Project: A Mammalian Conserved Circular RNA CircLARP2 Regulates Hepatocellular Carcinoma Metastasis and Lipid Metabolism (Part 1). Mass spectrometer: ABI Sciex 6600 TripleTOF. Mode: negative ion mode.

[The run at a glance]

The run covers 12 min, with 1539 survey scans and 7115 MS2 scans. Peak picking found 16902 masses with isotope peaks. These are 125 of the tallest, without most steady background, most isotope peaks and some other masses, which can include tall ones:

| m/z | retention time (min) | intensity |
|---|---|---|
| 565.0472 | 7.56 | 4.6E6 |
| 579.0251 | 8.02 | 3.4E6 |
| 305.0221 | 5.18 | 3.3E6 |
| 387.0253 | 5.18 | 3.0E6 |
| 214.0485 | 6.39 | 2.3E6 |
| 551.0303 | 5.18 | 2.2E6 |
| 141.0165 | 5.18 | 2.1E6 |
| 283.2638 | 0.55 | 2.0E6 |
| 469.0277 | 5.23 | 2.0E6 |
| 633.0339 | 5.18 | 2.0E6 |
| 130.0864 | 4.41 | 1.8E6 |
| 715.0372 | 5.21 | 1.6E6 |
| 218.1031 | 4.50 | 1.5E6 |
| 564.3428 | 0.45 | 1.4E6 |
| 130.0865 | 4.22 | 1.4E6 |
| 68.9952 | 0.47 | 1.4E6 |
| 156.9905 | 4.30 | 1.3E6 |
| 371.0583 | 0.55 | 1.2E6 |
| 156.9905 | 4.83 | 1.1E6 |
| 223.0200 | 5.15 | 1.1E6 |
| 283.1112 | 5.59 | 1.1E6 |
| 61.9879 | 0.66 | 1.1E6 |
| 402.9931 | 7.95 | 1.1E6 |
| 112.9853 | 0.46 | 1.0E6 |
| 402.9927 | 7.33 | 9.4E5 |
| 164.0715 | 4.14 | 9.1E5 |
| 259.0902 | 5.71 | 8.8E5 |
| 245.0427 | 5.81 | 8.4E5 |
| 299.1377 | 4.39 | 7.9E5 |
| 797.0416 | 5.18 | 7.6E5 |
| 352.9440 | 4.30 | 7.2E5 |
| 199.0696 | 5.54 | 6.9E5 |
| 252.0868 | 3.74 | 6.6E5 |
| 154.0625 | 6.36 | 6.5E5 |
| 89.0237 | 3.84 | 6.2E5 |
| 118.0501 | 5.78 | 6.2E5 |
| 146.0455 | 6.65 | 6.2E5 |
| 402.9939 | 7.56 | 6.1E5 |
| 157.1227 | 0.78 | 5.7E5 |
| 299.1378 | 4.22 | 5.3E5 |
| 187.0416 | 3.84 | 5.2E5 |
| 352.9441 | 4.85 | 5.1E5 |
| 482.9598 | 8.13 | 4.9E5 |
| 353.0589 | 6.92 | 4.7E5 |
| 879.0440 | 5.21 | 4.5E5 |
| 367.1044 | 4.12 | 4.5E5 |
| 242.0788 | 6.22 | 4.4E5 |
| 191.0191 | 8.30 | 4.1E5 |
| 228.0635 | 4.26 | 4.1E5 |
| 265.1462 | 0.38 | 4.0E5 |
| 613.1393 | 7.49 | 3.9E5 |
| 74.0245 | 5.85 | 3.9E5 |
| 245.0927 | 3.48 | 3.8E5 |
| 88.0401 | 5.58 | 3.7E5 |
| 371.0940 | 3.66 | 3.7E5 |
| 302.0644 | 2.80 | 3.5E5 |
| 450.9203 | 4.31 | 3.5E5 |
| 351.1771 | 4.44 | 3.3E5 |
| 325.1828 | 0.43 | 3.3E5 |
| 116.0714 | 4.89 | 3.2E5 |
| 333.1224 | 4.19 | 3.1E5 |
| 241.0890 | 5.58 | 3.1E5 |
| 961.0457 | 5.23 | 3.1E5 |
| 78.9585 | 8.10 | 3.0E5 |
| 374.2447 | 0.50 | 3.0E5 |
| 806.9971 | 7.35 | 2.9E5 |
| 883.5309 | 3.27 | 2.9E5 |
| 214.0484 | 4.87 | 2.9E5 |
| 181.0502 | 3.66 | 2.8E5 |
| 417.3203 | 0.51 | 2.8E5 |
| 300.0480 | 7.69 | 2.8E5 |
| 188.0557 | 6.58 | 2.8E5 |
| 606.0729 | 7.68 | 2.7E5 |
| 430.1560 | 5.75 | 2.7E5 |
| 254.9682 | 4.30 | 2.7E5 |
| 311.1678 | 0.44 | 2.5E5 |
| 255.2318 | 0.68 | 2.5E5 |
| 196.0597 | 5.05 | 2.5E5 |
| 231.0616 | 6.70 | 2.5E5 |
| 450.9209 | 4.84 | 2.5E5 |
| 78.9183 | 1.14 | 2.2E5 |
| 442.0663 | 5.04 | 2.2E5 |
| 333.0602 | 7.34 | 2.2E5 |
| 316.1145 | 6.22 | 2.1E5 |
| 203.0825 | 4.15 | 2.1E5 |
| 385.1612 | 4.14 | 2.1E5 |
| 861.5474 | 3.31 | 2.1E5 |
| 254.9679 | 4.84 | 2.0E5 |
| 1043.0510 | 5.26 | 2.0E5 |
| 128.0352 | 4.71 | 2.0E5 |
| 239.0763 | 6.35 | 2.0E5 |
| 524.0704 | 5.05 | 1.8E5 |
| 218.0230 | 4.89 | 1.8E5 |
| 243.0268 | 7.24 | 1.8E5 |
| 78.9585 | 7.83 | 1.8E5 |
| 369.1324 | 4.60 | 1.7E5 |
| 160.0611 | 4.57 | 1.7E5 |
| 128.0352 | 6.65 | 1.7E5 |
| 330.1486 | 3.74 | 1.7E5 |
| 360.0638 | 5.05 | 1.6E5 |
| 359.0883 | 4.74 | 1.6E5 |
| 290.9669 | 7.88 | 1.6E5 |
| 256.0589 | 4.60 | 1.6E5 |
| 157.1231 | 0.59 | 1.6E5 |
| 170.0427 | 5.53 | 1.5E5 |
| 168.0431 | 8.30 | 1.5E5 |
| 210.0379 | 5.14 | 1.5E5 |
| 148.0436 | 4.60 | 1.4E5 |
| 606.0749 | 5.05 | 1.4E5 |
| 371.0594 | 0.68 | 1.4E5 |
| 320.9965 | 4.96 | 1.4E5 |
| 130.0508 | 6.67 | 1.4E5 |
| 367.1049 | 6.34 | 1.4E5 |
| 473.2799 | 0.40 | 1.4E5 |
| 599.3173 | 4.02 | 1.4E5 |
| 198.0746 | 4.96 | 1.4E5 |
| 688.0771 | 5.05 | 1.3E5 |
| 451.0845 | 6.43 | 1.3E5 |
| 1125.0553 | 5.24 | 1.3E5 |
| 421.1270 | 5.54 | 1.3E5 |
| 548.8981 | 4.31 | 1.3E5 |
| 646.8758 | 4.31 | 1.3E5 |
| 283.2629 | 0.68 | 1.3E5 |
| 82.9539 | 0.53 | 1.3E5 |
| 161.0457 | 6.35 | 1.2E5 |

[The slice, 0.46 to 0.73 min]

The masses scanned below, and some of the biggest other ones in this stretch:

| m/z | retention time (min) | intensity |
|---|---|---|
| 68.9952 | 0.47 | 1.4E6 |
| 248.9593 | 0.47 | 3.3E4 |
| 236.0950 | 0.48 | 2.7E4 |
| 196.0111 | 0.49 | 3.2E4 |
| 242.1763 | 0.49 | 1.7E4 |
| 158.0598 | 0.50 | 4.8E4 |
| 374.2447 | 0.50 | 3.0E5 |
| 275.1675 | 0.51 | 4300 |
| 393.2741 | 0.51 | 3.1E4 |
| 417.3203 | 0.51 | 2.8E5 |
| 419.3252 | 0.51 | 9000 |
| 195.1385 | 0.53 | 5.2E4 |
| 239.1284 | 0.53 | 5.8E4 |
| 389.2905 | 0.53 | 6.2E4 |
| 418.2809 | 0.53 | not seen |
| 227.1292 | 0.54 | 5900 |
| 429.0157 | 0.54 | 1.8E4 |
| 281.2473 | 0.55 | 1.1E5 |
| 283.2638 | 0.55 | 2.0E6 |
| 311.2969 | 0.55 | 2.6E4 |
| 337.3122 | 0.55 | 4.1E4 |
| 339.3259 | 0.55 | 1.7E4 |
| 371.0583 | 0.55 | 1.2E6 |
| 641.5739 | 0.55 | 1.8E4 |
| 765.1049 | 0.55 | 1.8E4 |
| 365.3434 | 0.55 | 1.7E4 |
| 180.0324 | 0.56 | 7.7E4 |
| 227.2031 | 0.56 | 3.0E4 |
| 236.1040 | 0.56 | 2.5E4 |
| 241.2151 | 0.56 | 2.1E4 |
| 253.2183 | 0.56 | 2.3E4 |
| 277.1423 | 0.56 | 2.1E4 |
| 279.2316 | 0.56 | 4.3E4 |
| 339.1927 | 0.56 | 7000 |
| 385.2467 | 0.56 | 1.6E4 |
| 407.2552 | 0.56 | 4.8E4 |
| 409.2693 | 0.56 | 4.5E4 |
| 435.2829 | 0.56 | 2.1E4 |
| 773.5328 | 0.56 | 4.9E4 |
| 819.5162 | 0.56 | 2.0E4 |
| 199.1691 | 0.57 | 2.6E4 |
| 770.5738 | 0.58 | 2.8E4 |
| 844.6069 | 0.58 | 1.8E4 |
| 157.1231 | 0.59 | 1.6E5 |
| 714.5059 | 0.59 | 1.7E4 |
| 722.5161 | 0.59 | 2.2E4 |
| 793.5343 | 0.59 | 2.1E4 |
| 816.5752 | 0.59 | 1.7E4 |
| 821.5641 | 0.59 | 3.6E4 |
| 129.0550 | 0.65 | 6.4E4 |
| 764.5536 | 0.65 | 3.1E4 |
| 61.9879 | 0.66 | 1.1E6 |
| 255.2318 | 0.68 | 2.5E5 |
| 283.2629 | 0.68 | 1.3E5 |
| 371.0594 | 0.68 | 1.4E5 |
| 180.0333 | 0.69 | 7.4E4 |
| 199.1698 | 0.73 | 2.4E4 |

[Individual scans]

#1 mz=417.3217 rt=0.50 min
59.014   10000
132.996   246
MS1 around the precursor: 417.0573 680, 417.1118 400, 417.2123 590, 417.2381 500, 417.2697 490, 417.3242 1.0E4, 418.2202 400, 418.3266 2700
The ion is C23H45O6-. A better scan would help confirm this.
Peak formulas, by exact mass: m/z 59.014 C2H3O2-

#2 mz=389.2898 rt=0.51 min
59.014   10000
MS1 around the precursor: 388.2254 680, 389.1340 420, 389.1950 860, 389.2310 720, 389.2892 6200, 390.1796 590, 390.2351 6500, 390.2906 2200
Ion formula probably C21H41O6-. A better scan would help confirm this.
Peak formulas, by exact mass: m/z 59.014 C2H3O2-

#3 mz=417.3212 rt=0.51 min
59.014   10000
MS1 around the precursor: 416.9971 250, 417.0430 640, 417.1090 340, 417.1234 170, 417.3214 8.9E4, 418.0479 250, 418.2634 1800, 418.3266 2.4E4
The ion is C23H45O6-. A better scan would help confirm this.
Peak formulas, by exact mass: m/z 59.014 C2H3O2-

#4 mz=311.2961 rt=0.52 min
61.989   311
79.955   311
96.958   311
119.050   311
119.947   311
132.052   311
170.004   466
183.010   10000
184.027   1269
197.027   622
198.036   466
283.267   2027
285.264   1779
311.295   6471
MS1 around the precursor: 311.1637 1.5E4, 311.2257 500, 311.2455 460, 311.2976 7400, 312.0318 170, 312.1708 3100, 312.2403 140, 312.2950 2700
Ion formula probably C20H39O2-. A better scan would help confirm this. The spectrum may be mixed.

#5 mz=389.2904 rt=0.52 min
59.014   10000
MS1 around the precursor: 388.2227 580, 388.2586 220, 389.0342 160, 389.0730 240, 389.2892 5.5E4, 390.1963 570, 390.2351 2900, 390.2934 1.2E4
Ion formula probably C21H41O6-. A better scan would help confirm this.
Peak formulas, by exact mass: m/z 59.014 C2H3O2-

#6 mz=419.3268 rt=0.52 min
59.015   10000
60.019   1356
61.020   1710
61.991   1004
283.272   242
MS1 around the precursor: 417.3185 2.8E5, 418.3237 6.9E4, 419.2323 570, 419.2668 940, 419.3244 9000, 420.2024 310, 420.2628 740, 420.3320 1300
Ion formula probably C23H45O6-. The selected precursor is its M+2 isotope peak.

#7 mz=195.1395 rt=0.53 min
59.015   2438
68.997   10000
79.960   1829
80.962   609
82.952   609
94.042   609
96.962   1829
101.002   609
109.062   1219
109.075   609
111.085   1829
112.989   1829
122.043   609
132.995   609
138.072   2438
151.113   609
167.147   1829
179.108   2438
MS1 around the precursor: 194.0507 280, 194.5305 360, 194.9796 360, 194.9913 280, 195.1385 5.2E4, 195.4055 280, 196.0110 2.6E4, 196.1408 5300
Likely formula C12H20O2 ([M-H]-, ion C12H19O2-).

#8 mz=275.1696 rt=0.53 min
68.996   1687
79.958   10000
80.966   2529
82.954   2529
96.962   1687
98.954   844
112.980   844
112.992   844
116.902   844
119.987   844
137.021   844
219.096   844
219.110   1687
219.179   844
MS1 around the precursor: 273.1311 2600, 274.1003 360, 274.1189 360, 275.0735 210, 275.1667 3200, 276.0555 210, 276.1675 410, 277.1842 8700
Ion formula probably C14H27O3S-. Another ion of the same compound would help confirm this.
Peak formulas, by exact mass: m/z 80.966 HO3S- (loss of C14H26); m/z 219.179 C12H27OS- (loss of C2O2)

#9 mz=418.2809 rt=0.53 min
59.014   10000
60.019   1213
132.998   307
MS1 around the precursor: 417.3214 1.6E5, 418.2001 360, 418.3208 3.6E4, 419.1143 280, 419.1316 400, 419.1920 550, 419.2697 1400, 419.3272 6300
Ion formula probably C21H40NO7-.
Peak formulas, by exact mass: m/z 59.014 C2H3O2-

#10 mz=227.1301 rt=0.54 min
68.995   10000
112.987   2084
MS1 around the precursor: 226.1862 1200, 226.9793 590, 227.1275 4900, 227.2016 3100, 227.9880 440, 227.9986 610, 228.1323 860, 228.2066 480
Ion formula probably C12H19O4-. Much of the strong signal is not assigned to this ion. The spectrum may be mixed.

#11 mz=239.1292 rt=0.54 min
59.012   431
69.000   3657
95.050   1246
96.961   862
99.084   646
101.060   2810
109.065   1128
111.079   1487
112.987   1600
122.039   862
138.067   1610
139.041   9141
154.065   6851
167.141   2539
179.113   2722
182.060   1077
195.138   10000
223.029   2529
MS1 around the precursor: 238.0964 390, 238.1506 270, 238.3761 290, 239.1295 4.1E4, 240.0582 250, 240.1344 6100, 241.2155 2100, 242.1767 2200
Likely formula C13H20O4 ([M-H]-, ion C13H19O4-).
Peak formulas, by exact mass: m/z 95.050 C6H7O- (loss of C7H12O3); m/z 101.060 C5H9O2- (loss of C8H10O2); m/z 109.065 C7H9O- (loss of C6H10O3); m/z 112.987 C4HO4- (loss of C9H18); m/z 139.041 C7H7O3- (loss of C6H12O); m/z 195.138 C12H19O2- (loss of CO2)

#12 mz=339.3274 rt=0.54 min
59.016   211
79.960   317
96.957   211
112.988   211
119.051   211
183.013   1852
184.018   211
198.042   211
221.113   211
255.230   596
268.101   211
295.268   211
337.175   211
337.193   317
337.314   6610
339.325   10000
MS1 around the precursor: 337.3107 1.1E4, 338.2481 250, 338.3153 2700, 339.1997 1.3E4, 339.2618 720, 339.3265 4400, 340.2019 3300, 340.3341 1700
Likely formula C22H44O2 ([M-H]-, ion C22H43O2-). The spectrum may be mixed.

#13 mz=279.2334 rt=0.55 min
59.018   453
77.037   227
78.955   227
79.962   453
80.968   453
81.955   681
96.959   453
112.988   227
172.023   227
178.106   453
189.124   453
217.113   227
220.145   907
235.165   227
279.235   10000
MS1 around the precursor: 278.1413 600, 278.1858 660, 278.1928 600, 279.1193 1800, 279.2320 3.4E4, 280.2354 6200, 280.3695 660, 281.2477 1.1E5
Ion formula probably C18H31O2-. A better scan would help confirm this.

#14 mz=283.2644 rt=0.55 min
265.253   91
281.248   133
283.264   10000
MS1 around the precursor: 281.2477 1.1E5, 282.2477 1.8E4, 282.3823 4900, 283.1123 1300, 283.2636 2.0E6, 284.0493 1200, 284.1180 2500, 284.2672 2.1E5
Likely formula C18H36O2 ([M-H]-, ion C18H35O2-).

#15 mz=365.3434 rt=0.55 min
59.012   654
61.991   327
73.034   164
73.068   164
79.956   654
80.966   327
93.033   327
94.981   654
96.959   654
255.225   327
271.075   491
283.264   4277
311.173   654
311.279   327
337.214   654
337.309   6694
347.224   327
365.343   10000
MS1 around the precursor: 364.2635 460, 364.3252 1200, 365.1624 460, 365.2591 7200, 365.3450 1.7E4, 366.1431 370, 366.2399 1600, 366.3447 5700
Ion formula probably C24H45O2-. Likely class: Fatty Acyls.
Peak formulas, by exact mass: m/z 283.264 C18H35O2- (loss of C6H10); m/z 337.309 C22H41O2- (loss of C2H4); m/z 365.343 C24H45O2- precursor

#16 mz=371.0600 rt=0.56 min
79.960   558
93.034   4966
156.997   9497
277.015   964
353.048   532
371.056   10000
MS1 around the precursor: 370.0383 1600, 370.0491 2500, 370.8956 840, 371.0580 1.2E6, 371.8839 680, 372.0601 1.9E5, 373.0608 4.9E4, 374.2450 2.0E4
Tentative formulas, best first: C19H15O6S-, score 0.79. Top candidate: [M-H]- of C19H16O6S. Assuming C19H15O6S-: assigned product ions: 353.048 C19H13O5S-, 156.997 C6H5O3S-, 93.034 C6H5O-. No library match.

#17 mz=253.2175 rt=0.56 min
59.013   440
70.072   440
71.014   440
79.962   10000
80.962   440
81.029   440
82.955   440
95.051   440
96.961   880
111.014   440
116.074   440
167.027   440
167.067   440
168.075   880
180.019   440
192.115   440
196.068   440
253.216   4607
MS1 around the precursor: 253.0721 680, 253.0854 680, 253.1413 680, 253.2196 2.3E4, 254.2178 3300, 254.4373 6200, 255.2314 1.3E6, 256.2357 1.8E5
Ion formula probably C16H29O2-. A better scan would help confirm this. Much of the strong signal is not assigned to this ion.

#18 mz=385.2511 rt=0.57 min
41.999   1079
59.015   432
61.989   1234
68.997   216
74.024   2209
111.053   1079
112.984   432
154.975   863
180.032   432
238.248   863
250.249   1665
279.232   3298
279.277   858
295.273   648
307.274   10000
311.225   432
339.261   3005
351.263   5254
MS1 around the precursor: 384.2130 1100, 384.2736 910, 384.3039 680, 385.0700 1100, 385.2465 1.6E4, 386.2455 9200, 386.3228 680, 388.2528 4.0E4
The ion is C20H37N2O3S-. Likely class: Carboxylic acids and derivatives. A better scan would help confirm this.
Peak formulas, by exact mass: m/z 41.999 CNO-; m/z 59.015 C2H3O2-; m/z 74.024 C2H4NO2-; m/z 279.232 C18H31O2- (loss of C2H6N2OS); m/z 307.274 C19H35N2O- (loss of CH2O2S); m/z 351.263 C20H35N2O3- (loss of H2S)

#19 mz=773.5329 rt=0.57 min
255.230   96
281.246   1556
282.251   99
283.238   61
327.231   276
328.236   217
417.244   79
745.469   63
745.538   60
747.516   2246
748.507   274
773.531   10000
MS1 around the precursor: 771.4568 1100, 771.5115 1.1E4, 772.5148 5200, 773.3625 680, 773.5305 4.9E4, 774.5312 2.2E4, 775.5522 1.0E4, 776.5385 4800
Ion formula probably C42H78O10P-.
Peak formulas, by exact mass: m/z 747.516 C40H76O10P- (loss of C2H2); m/z 773.531 C42H78O10P- precursor

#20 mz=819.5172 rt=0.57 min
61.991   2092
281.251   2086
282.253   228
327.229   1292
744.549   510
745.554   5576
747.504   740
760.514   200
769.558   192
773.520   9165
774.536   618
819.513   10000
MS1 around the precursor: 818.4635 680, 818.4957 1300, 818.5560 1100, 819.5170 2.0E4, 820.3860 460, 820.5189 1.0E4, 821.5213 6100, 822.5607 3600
Ion formula probably C46H76O10P-. This spectrum alone may not be enough to confirm it.

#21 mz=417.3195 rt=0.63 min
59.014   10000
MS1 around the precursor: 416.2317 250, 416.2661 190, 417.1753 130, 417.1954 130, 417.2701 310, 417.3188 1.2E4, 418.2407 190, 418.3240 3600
The ion is C23H45O6-. A better scan would help confirm this.
Peak formulas, by exact mass: m/z 59.014 C2H3O2-

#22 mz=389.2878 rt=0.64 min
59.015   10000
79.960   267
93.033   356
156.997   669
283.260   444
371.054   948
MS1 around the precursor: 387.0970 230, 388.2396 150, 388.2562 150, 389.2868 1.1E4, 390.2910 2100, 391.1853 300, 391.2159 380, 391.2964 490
The ion is C21H41O6-. A better scan would help confirm this.
Peak formulas, by exact mass: m/z 59.015 C2H3O2-

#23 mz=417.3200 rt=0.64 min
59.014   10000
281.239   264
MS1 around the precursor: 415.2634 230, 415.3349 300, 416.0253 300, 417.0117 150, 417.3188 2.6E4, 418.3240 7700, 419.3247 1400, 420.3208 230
The ion is C23H45O6-. A better scan would help confirm this.
Peak formulas, by exact mass: m/z 59.014 C2H3O2-

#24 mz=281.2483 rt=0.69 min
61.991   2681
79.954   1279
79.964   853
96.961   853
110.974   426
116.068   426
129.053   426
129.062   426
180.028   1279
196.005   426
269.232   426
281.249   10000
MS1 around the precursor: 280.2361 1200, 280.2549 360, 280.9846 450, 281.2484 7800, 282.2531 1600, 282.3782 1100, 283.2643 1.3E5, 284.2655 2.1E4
Ion formula probably C18H33O2-. Possibly formed in the source.

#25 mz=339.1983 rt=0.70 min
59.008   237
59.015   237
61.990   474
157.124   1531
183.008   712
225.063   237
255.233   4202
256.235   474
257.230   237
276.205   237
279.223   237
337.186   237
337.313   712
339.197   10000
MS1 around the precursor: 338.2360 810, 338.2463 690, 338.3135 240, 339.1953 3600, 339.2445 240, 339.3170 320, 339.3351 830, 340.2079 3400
Low-mass fragments fit 59.015 C2H3O2-. Tentative formulas, best first: C19H31O3S-, score 0.35. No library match.

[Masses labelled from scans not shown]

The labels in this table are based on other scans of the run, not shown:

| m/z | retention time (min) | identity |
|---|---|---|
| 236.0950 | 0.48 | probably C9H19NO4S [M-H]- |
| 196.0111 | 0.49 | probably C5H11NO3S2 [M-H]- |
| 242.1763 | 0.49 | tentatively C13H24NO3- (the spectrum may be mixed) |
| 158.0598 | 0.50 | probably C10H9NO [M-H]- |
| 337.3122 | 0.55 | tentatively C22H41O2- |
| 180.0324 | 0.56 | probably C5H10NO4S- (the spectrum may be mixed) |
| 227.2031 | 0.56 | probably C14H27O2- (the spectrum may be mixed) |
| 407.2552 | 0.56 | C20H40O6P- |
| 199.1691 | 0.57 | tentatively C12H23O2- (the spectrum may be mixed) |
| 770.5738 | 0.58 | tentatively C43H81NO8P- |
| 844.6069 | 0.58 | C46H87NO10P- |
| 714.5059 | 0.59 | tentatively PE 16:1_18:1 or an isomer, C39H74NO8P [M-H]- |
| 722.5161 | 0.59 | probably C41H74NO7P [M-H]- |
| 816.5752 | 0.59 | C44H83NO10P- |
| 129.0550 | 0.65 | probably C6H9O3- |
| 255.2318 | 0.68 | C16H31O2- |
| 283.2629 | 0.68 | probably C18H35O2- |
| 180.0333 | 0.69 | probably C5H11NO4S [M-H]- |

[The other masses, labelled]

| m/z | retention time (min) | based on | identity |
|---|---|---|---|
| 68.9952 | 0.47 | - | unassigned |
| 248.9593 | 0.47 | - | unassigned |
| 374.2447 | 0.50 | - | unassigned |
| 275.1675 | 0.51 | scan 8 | tentatively C14H27O3S- |
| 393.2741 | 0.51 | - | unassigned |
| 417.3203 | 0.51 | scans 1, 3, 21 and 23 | probably C23H45O6- |
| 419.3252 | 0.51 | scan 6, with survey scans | probably an isotope peak of 417.3203 |
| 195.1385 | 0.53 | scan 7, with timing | C12H19O2-, probably an in-source fragment of the molecule that gives 239.1284 (C13H20O4) |
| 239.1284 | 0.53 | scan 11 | probably C13H20O4 [M-H]- |
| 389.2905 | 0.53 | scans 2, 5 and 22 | tentatively C21H41O6- |
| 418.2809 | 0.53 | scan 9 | tentatively C21H40NO7- (not in the survey scan, so doubtful) |
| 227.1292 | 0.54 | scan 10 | tentatively C12H19O4- (the spectrum may be mixed) |
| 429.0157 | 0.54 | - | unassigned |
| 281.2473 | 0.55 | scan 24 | tentatively C18H33O2- |
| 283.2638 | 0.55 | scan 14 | probably C18H36O2 [M-H]- |
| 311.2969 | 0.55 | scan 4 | tentatively C20H39O2- (the spectrum may be mixed) |
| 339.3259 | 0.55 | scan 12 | probably C22H44O2 [M-H]- (the spectrum may be mixed) |
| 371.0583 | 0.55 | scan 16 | unassigned |
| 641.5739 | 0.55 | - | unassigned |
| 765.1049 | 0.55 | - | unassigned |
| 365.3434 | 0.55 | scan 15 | tentatively C24H45O2- |
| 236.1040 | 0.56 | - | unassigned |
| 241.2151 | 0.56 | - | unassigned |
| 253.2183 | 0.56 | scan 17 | tentatively C16H29O2- (the spectrum may be mixed) |
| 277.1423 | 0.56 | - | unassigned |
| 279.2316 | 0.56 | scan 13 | tentatively C18H31O2- |
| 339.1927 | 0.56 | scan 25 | unassigned |
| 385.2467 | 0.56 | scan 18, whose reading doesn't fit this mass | unassigned |
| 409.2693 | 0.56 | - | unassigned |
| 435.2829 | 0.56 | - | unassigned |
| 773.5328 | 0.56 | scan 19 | tentatively C42H78O10P- |
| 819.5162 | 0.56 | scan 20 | tentatively C46H76O10P- |
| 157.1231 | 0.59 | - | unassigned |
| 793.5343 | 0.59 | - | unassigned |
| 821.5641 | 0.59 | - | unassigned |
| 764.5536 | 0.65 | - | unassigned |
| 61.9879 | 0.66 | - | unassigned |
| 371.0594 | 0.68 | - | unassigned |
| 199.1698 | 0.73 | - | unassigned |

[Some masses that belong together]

- At 0.53 min, 2 masses probably come from one molecule, C13H20O4: 239.1284 [M-H]- and 195.1385 fragment.